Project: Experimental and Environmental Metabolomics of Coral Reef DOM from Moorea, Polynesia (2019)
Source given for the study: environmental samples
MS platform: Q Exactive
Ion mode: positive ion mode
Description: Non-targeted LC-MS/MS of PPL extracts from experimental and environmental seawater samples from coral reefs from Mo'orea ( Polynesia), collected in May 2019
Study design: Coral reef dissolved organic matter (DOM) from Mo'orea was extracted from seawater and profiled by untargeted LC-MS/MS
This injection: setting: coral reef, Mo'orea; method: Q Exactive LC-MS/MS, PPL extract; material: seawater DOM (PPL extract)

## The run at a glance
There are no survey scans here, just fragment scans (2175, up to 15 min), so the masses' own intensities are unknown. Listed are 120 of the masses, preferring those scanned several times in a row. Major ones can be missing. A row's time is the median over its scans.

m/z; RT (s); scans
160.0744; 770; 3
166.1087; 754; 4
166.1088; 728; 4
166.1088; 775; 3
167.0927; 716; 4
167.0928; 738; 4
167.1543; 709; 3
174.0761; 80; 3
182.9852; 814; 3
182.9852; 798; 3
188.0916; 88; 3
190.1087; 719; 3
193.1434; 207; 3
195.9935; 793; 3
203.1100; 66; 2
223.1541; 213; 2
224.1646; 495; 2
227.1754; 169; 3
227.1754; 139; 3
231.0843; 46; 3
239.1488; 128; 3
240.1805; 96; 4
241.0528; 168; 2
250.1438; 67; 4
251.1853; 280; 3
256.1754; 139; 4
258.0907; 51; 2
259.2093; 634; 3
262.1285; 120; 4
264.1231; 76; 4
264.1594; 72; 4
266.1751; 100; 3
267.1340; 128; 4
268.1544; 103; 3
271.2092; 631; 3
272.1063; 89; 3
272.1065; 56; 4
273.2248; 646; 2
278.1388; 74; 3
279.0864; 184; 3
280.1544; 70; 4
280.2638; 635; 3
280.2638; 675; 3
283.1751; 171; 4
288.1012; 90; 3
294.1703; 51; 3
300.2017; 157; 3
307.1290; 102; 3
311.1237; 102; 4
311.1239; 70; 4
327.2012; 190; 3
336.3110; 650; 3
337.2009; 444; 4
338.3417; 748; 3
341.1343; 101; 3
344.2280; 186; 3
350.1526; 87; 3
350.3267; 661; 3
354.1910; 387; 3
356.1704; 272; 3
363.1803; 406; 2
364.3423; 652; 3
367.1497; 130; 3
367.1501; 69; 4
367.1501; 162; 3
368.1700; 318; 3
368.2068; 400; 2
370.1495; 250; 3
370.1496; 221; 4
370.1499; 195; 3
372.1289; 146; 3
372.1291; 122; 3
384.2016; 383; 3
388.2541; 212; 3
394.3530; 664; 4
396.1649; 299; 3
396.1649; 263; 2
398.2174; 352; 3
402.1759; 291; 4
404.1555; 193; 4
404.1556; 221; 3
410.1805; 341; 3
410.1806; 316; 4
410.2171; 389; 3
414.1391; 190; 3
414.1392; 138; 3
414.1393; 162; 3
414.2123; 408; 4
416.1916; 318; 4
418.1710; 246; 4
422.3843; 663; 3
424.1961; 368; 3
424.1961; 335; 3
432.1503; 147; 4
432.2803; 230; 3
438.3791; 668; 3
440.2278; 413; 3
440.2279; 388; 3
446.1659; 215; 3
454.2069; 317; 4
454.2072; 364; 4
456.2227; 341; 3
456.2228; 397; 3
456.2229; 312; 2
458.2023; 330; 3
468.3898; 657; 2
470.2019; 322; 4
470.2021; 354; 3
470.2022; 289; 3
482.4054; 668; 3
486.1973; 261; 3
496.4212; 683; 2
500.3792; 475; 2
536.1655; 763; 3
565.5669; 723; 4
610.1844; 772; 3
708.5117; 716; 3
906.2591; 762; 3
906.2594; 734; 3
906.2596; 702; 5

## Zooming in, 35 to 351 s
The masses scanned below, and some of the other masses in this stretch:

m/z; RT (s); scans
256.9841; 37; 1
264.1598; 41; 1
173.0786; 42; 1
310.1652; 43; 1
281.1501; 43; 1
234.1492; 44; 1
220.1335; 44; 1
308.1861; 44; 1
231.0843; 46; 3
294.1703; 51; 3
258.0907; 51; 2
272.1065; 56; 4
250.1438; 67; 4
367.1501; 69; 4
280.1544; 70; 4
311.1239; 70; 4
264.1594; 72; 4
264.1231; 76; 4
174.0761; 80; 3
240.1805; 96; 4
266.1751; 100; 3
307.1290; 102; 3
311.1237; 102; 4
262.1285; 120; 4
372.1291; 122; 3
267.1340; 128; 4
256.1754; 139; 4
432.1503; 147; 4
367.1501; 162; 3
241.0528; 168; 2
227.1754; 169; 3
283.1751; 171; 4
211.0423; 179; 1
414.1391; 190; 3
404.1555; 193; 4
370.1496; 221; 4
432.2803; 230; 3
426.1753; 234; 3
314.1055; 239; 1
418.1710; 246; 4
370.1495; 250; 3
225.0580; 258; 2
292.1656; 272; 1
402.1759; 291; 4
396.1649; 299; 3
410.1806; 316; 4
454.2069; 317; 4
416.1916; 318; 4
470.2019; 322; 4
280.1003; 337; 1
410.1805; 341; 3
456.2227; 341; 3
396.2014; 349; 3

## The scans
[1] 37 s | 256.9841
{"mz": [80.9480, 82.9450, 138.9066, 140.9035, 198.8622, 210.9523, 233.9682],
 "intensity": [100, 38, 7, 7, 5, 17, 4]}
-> Likely inorganic or metal-containing ion. Estimated probability 0.80.

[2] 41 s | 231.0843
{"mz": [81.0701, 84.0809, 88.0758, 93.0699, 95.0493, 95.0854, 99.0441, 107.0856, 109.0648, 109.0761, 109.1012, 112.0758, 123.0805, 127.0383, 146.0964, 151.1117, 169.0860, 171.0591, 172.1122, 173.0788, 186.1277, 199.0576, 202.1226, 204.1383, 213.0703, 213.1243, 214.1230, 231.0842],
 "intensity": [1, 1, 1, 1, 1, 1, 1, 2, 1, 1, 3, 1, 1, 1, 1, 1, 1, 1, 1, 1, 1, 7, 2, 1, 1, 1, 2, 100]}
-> Best ion formula, uncertain: C8H16NaO6+. Estimated probability 0.75.
Peaks: 81.0701 = C6H9+ | 93.0699 = C7H9+ | 95.0493 = C6H7O+ | 95.0854 = C7H11+ | 99.0441 = C5H7O2+ | 109.0648 = C7H9O+ | 123.0805 = C8H11O+ | 127.0383 = C6H7O3+ | 173.0788 = C6H14NaO4+ loss of C2H2O2 | 199.0576 = C7H12NaO5+ loss of CH4O | 231.0842 = C8H16NaO6+ (precursor)

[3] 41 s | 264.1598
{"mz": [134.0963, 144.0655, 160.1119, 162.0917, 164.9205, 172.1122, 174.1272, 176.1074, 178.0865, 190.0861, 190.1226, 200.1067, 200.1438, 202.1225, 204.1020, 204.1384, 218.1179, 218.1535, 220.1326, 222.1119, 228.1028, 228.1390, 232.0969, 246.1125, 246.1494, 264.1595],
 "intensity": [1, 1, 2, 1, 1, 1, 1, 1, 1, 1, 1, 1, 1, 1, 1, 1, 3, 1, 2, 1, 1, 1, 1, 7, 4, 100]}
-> Composition C15H22NO3+; not identified further. Estimated probability 0.95.
Peaks: 134.0963 = C9H12N+ loss of C6H10O3 | 144.0655 = C6H10NO3+ loss of C9H12 | 160.1119 = C11H14N+ loss of C4H8O3 | 162.0917 = C10H12NO+ loss of C5H10O2 | 172.1122 = C12H14N+ loss of C3H8O3 | 174.1272 = C12H16N+ loss of C3H6O3 | 176.1074 = C11H14NO+ loss of C4H8O2 | 178.0865 = C10H12NO2+ loss of C5H10O | 190.0861 = C11H12NO2+ loss of C4H10O | 190.1226 = C12H16NO+ loss of C3H6O2 | 200.1067 = C13H14NO+ | 200.1438 = C14H18N+ loss of CH2O2 + H2O | 202.1225 = C13H16NO+ loss of C2H6O2 | 204.1020 = C12H14NO2+ loss of C3H8O | 204.1384 = C13H18NO+ loss of C2H4O2 | 218.1179 = C13H16NO2+ loss of C2H6O | 218.1535 = C14H20NO+ loss of CH2O2 | 220.1326 = C13H18NO2+ loss of C2H4O | 222.1119 = C12H16NO3+ loss of C3H6 | 228.1390 = C15H18NO+ loss of 2 H2O | 246.1494 = C15H20NO2+ loss of H2O | 264.1595 = C15H22NO3+ (precursor)

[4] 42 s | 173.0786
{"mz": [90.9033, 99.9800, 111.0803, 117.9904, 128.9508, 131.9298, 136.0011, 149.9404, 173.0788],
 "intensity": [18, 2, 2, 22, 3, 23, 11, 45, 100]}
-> Likely inorganic or metal-containing ion. A better scan would help confirm this. Estimated probability 0.78.

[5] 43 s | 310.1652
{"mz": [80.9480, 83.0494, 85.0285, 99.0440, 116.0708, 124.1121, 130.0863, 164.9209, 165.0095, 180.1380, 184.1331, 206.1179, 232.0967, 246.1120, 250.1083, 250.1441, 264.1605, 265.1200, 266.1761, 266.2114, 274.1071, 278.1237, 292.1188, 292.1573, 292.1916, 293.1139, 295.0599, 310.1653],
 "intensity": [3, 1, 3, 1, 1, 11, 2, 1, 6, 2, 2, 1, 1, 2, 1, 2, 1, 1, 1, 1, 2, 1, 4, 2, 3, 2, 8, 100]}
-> Best ion formula, uncertain: C16H24NO5+.

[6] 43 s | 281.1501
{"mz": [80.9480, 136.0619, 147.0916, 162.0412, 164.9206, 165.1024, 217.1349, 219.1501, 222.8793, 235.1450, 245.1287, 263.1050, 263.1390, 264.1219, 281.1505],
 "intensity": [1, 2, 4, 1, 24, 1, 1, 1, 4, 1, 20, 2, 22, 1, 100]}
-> Composition C14H21N2O4+; not identified further. A better scan would help confirm this. Estimated probability 0.93.
Peaks: 147.0916 = C9H11N2+ loss of C5H10O4 | 165.1024 = C9H13N2O+ loss of C5H8O3 | 219.1501 = C13H19N2O+ loss of CH2O3 | 235.1450 = C13H19N2O2+ loss of CH2O2 | 245.1287 = C14H17N2O2+ loss of 2 H2O | 263.1390 = C14H19N2O3+ loss of H2O | 281.1505 = C14H21N2O4+ (precursor)

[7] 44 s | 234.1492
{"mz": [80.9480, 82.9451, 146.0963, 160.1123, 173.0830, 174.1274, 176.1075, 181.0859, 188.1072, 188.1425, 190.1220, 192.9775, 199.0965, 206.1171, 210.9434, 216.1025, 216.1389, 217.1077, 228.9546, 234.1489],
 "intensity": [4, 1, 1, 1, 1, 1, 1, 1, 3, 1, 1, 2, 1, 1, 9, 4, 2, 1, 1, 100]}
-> Composition C14H20NO2+; not identified further. A better scan would help confirm this.

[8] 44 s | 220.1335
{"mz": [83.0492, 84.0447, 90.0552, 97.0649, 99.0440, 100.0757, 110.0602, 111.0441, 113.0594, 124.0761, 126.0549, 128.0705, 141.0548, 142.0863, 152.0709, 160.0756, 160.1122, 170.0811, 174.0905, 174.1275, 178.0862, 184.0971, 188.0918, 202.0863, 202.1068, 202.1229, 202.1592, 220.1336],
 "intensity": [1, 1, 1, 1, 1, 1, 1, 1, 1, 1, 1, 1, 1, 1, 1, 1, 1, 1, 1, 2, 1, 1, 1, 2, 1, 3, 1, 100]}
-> Ion C13H18NO2+, likely [M+H]+ of C13H17NO2; structure open. Estimated probability 0.76.
Peaks: 83.0492 = C5H7O+ loss of C8H11NO | 84.0447 = C4H6NO+ loss of C9H12O | 90.0552 = C3H8NO2+ loss of C10H10 | 97.0649 = C6H9O+ loss of C7H9NO | 99.0440 = C5H7O2+ loss of C8H11N | 100.0757 = C5H10NO+ loss of C8H8O | 110.0602 = C6H8NO+ loss of C7H10O | 111.0441 = C6H7O2+ loss of C7H11N | 113.0594 = C6H9O2+ loss of C7H9N | 124.0761 = C7H10NO+ loss of C6H8O | 126.0549 = C6H8NO2+ loss of C7H10 | 128.0705 = C6H10NO2+ loss of C7H8 | 142.0863 = C7H12NO2+ loss of C6H6 | 152.0709 = C8H10NO2+ loss of C5H8 | 160.0756 = C10H10NO+ loss of C3H8O | 160.1122 = C11H14N+ loss of C2H4O2 | 174.0905 = C11H12NO+ loss of C2H6O | 174.1275 = C12H16N+ loss of CH2O2 | 178.0862 = C10H12NO2+ loss of C3H6 | 202.1229 = C13H16NO+ loss of H2O | 220.1336 = C13H18NO2+ (precursor)

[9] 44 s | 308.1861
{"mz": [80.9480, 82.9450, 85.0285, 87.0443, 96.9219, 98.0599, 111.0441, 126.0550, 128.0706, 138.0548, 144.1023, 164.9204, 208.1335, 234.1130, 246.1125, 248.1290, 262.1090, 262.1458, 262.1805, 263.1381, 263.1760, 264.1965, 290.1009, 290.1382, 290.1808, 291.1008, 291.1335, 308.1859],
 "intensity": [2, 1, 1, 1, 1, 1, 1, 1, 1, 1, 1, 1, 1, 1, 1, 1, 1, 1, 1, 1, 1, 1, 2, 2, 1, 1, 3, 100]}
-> Composition C17H26NO4+; not identified further. A better scan would help confirm this.

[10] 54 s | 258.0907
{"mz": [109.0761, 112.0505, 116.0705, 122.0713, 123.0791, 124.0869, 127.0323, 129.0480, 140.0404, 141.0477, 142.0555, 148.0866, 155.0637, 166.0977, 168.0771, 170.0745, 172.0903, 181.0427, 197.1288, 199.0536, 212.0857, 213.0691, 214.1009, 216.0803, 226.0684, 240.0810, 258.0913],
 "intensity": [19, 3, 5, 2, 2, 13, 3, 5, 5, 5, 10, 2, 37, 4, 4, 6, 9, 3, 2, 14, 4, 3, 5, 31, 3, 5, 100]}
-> Ion C10H16N3O3S+, likely [M+H]+ of C10H15N3O3S; structure open. Estimated probability 0.98.
Peaks: 109.0761 = C6H9N2+ loss of C4H7NO3S | 112.0505 = C4H6N3O+ loss of C6H10O2S | 116.0705 = C5H10NO2+ loss of C5H6N2OS | 122.0713 = C6H8N3+ loss of C4H8O3S | 124.0869 = C6H10N3+ loss of C4H6O3S | 127.0323 = C5H7N2S+ loss of C5H9NO3 | 129.0480 = C5H9N2S+ loss of C5H7NO3 | 140.0404 = C6H8N2S+• | 141.0477 = C6H9N2S+ loss of C4H7NO3 | 148.0866 = C8H10N3+ loss of C2H6O3S | 155.0637 = C7H11N2S+ loss of C3H5NO3 | 166.0977 = C8H12N3O+ loss of C2H4O2S | 168.0771 = C7H10N3O2+ loss of C3H6OS | 170.0745 = C7H12N3S+ loss of C3H4O3 | 172.0903 = C7H14N3S+ loss of C3H2O3 | 181.0427 = C8H9N2OS+ loss of C2H7NO2 | 199.0536 = C8H11N2O2S+ loss of C2H5NO | 212.0857 = C9H14N3OS+ loss of CH2O2 | 213.0691 = C9H13N2O2S+ loss of CH3NO | 214.1009 = C9H16N3OS+ loss of CO2 | 216.0803 = C8H14N3O2S+ loss of C2H2O | 240.0810 = C10H14N3O2S+ loss of H2O | 258.0913 = C10H16N3O3S+ (precursor)

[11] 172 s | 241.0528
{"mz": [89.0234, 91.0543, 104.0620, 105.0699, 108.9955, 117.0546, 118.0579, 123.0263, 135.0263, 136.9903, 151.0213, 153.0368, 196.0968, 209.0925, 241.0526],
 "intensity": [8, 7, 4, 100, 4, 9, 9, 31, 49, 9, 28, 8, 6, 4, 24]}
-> Best ion formula, uncertain: C11H13O4S+. Estimated probability 0.75.
Peaks: 89.0234 = C3H5O3+ loss of C8H8OS | 91.0543 = C7H7+ loss of C4H6O4S | 105.0699 = C8H9+ loss of C3H4O4S | 108.9955 = C2H5O3S+ loss of C9H8O | 117.0546 = C5H9O3+ loss of C6H4OS | 123.0263 = C7H7S+ loss of C4H6O4 | 135.0263 = C8H7S+ loss of C3H6O4 | 136.9903 = C3H5O4S+ loss of C8H8 | 151.0213 = C8H7OS+ loss of C3H6O3 | 153.0368 = C8H9OS+ loss of C3H4O3 | 241.0526 = C11H13O4S+ (precursor)

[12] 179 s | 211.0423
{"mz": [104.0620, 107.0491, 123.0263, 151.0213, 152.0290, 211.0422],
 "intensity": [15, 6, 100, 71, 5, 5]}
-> Composition C10H11O3S+; not identified further. Estimated probability 0.99.
Peaks: 104.0620 = C8H8+• | 107.0491 = C7H7O+ loss of C3H4O2S | 123.0263 = C7H7S+ loss of C3H4O3 | 151.0213 = C8H7OS+ loss of C2H4O2 | 211.0422 = C10H11O3S+ (precursor)

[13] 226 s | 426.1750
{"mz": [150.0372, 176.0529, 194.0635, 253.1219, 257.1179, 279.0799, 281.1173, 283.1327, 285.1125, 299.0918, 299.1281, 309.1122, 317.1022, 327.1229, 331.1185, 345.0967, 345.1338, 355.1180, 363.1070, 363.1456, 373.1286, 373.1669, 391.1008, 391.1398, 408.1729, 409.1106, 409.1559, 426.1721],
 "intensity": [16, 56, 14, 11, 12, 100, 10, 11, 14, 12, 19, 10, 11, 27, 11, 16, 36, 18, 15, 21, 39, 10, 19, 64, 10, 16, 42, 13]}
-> Best ion formula, uncertain: C20H28NO9+. Estimated probability 0.61.
Peaks: 253.1219 = C17H17O2+ | 257.1179 = C16H17O3+ loss of C4H11NO6 | 281.1173 = C18H17O3+ | 283.1327 = C18H19O3+ | 285.1125 = C17H17O4+ | 299.0918 = C17H15O5+ | 299.1281 = C18H19O4+ | 309.1122 = C19H17O4+ | 317.1022 = C17H17O6+ | 327.1229 = C19H19O5+ | 331.1185 = C18H19O6+ | 345.0967 = C18H17O7+ | 345.1338 = C19H21O6+ | 355.1180 = C20H19O6+ | 363.1070 = C18H19O8+ | 373.1286 = C20H21O7+ loss of 2 H2O + NH3 | 391.1398 = C20H23O8+ loss of H2O + NH3 | 426.1721 = C20H28NO9+ (precursor)
Structure candidates for C20H24O9 [M+NH4]+, most likely first: Eurycomanone, C=C1C(O)C2(O)OCC34C(CC5C(C)=CC(=O)C(O)C5(C)C23)OC(=O)C(O)C14O (0.07) | CC1C(=O)OC2C(O)C34C5CC(C(C)(C)C)C36CC(=O)OC6OC4(C(=O)O5)C12O (0.06) | not listed (0.87)

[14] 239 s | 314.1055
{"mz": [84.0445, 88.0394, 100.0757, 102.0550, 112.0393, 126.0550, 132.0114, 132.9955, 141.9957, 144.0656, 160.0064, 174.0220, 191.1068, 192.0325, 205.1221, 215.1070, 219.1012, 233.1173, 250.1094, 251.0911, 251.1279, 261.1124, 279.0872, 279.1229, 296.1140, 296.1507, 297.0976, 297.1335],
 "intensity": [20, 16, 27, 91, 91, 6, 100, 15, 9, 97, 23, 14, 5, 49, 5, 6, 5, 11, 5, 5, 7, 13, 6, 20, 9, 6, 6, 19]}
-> Ion C14H20NO5S+, likely [M+H]+ of C14H19NO5S; structure open. Estimated probability 0.94. Likely class: Carboxylic acids and derivatives.
Peaks: 84.0445 = C4H6NO+ | 88.0394 = C3H6NO2+ | 100.0757 = C5H10NO+ | 102.0550 = C4H8NO2+ | 112.0393 = C5H6NO2+ | 126.0550 = C6H8NO2+ loss of C8H12O3S | 132.0114 = C4H6NO2S+ loss of C10H14O3 | 132.9955 = C4H5O3S+ loss of C10H15NO2 | 141.9957 = C5H4NO2S+ loss of C9H16O3 | 144.0656 = C6H10NO3+ loss of C8H10O2S | 160.0064 = C5H6NO3S+ loss of C9H14O2 | 174.0220 = C6H8NO3S+ loss of C8H12O2 | 191.1068 = C12H15O2+ loss of C2H5NO3S | 192.0325 = C6H10NO4S+ loss of C8H10O | 205.1221 = C13H17O2+ loss of CH3NO3S | 215.1070 = C14H15O2+ | 219.1012 = C13H15O3+ loss of CH5NO2S | 233.1173 = C14H17O3+ loss of H3NO2S | 251.0911 = C13H15O5+ loss of CH5NS | 251.1279 = C14H19O4+ loss of HNOS

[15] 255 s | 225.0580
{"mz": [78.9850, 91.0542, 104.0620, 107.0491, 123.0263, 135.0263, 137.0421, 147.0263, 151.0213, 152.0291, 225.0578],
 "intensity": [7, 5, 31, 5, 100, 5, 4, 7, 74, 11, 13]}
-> Composition C11H13O3S+; not identified further. Estimated probability 0.99.
Peaks: 78.9850 = CH3O2S+ loss of C10H10O | 91.0542 = C7H7+ loss of C4H6O3S | 104.0620 = C8H8+• | 107.0491 = C7H7O+ loss of C4H6O2S | 123.0263 = C7H7S+ loss of C4H6O3 | 135.0263 = C8H7S+ loss of C3H6O3 | 137.0421 = C8H9S+ loss of C3H4O3 | 147.0263 = C9H7S+ loss of C2H6O3 | 151.0213 = C8H7OS+ loss of C3H6O2 | 152.0291 = C8H8OS+• | 225.0578 = C11H13O3S+ (precursor)

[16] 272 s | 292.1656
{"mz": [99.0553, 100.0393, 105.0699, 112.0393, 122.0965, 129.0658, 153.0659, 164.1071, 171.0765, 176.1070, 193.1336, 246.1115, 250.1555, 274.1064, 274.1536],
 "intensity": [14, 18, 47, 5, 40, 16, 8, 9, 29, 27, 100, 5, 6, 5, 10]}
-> Composition C15H22N3O3+; not identified further. Estimated probability 0.97. Likely class: Carboxylic acids and derivatives.
Peaks: 99.0553 = C4H7N2O+ loss of C11H15NO2 | 100.0393 = C4H6NO2+ loss of C11H16N2O | 105.0699 = C8H9+ loss of C7H13N3O3 | 112.0393 = C5H6NO2+ loss of C10H16N2O | 122.0965 = C8H12N+ loss of C7H10N2O3 | 129.0658 = C5H9N2O2+ loss of C10H13NO | 153.0659 = C7H9N2O2+ loss of C8H13NO | 164.1071 = C10H14NO+ loss of C5H8N2O2 | 171.0765 = C7H11N2O3+ loss of C8H11N | 176.1070 = C11H14NO+ loss of C4H8N2O2 | 193.1336 = C11H17N2O+ loss of C4H5NO2 | 250.1555 = C13H20N3O2+ loss of C2H2O

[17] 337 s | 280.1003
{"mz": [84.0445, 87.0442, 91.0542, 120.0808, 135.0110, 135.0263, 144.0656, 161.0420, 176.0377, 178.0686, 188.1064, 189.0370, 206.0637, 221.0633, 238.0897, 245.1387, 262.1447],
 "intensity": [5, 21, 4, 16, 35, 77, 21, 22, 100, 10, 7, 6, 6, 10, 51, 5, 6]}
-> Ion C14H18NO3S+, likely [M+H]+ of C14H17NO3S; structure open. Estimated probability 0.95. Likely class: Carboxylic acids and derivatives.
Peaks: 84.0445 = C4H6NO+ loss of C10H12O2S | 87.0442 = C4H7O2+ loss of C10H11NOS | 91.0542 = C7H7+ loss of C7H11NO3S | 120.0808 = C8H10N+ loss of C6H8O3S | 135.0110 = C4H7O3S+ loss of C10H11N | 135.0263 = C8H7S+ loss of C6H11NO3 | 144.0656 = C6H10NO3+ loss of C8H8S | 161.0420 = C10H9S+ loss of C4H9NO3 | 176.0377 = C6H10NO3S+ loss of C8H8 | 178.0686 = C10H12NS+ loss of C4H6O3 | 188.1064 = C12H14NO+ loss of C2H4O2S | 189.0370 = C11H9OS+ loss of C3H9NO2 | 206.0637 = C11H12NOS+ loss of C3H6O2 | 221.0633 = C12H13O2S+ loss of C2H5NO | 238.0897 = C12H16NO2S+ loss of C2H2O

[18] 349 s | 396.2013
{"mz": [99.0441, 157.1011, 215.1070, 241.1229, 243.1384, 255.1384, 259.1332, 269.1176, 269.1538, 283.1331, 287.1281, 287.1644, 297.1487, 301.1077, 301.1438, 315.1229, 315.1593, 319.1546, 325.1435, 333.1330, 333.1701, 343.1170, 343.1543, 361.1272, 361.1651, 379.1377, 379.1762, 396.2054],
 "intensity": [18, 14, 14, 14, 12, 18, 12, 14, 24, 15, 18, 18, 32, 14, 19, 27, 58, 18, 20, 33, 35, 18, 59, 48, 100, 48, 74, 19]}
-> Ion C20H30NO7+, likely [M+NH4]+ of C20H26O7; structure open. Estimated probability 0.98.
Peaks: 99.0441 = C5H7O2+ | 157.1011 = C12H13+ | 215.1070 = C14H15O2+ loss of C6H15NO5 | 243.1384 = C16H19O2+ loss of C4H11NO5 | 255.1384 = C17H19O2+ | 259.1332 = C16H19O3+ loss of C4H11NO4 | 269.1176 = C17H17O3+ | 269.1538 = C18H21O2+ | 283.1331 = C18H19O3+ | 287.1281 = C17H19O4+ | 287.1644 = C18H23O3+ loss of C2H7NO4 | 297.1487 = C19H21O3+ | 301.1077 = C17H17O5+ | 301.1438 = C18H21O4+ | 315.1229 = C18H19O5+ | 315.1593 = C19H23O4+ | 319.1546 = C18H23O5+ loss of C2H7NO2 | 325.1435 = C20H21O4+ | 333.1330 = C18H21O6+ | 333.1701 = C19H25O5+ loss of CH5NO2 | 343.1543 = C20H23O5+ loss of 2 H2O + NH3 | 361.1651 = C20H25O6+ loss of H2O + NH3 | 379.1762 = C20H27O7+ loss of NH3 | 396.2054 = C20H30NO7+ (precursor)

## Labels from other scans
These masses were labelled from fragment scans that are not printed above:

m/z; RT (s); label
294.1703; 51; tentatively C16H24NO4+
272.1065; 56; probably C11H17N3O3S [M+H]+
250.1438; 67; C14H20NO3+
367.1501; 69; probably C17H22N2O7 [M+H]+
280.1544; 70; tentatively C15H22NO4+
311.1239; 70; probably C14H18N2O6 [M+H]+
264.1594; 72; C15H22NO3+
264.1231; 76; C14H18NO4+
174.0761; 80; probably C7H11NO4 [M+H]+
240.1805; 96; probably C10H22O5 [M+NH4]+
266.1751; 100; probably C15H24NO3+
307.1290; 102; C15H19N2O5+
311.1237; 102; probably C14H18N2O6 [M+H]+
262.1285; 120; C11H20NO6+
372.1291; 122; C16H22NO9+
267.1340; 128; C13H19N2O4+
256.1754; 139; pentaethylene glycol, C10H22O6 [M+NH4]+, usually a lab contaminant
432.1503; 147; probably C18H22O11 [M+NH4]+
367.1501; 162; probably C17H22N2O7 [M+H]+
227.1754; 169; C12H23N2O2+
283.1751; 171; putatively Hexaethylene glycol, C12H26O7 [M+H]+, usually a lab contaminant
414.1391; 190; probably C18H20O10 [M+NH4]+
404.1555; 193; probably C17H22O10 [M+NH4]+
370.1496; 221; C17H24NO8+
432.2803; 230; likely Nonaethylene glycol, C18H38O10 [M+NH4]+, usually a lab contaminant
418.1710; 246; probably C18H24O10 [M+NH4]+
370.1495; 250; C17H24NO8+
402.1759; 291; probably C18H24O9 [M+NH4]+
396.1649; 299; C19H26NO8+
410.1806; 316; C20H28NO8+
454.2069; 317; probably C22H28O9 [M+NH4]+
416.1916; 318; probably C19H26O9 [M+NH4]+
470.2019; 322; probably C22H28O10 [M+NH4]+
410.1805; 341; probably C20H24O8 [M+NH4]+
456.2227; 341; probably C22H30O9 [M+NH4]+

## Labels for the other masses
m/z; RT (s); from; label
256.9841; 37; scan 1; probably an inorganic or metal-containing ion
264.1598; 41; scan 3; C15H22NO3+
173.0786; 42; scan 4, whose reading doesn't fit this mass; unknown
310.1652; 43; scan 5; tentatively C16H24NO5+
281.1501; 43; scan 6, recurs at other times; probably C14H21N2O4+ (perhaps background, or a peak's tail)
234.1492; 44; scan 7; probably C14H20NO2+
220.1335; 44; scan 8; probably C13H17NO2 [M+H]+
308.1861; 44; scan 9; probably C17H26NO4+
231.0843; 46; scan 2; tentatively C8H16NaO6+
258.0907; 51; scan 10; probably C10H15N3O3S [M+H]+
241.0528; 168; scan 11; tentatively C11H13O4S+
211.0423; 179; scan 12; C10H11O3S+
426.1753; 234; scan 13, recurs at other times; tentatively C20H28NO9+ (perhaps background, or a peak's tail)
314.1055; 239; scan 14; probably C14H19NO5S [M+H]+
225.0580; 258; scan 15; C11H13O3S+
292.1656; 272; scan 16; C15H22N3O3+
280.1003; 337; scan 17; probably C14H17NO3S [M+H]+
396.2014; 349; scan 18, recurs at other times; probably C20H26O7 [M+NH4]+ (perhaps background, or a peak's tail)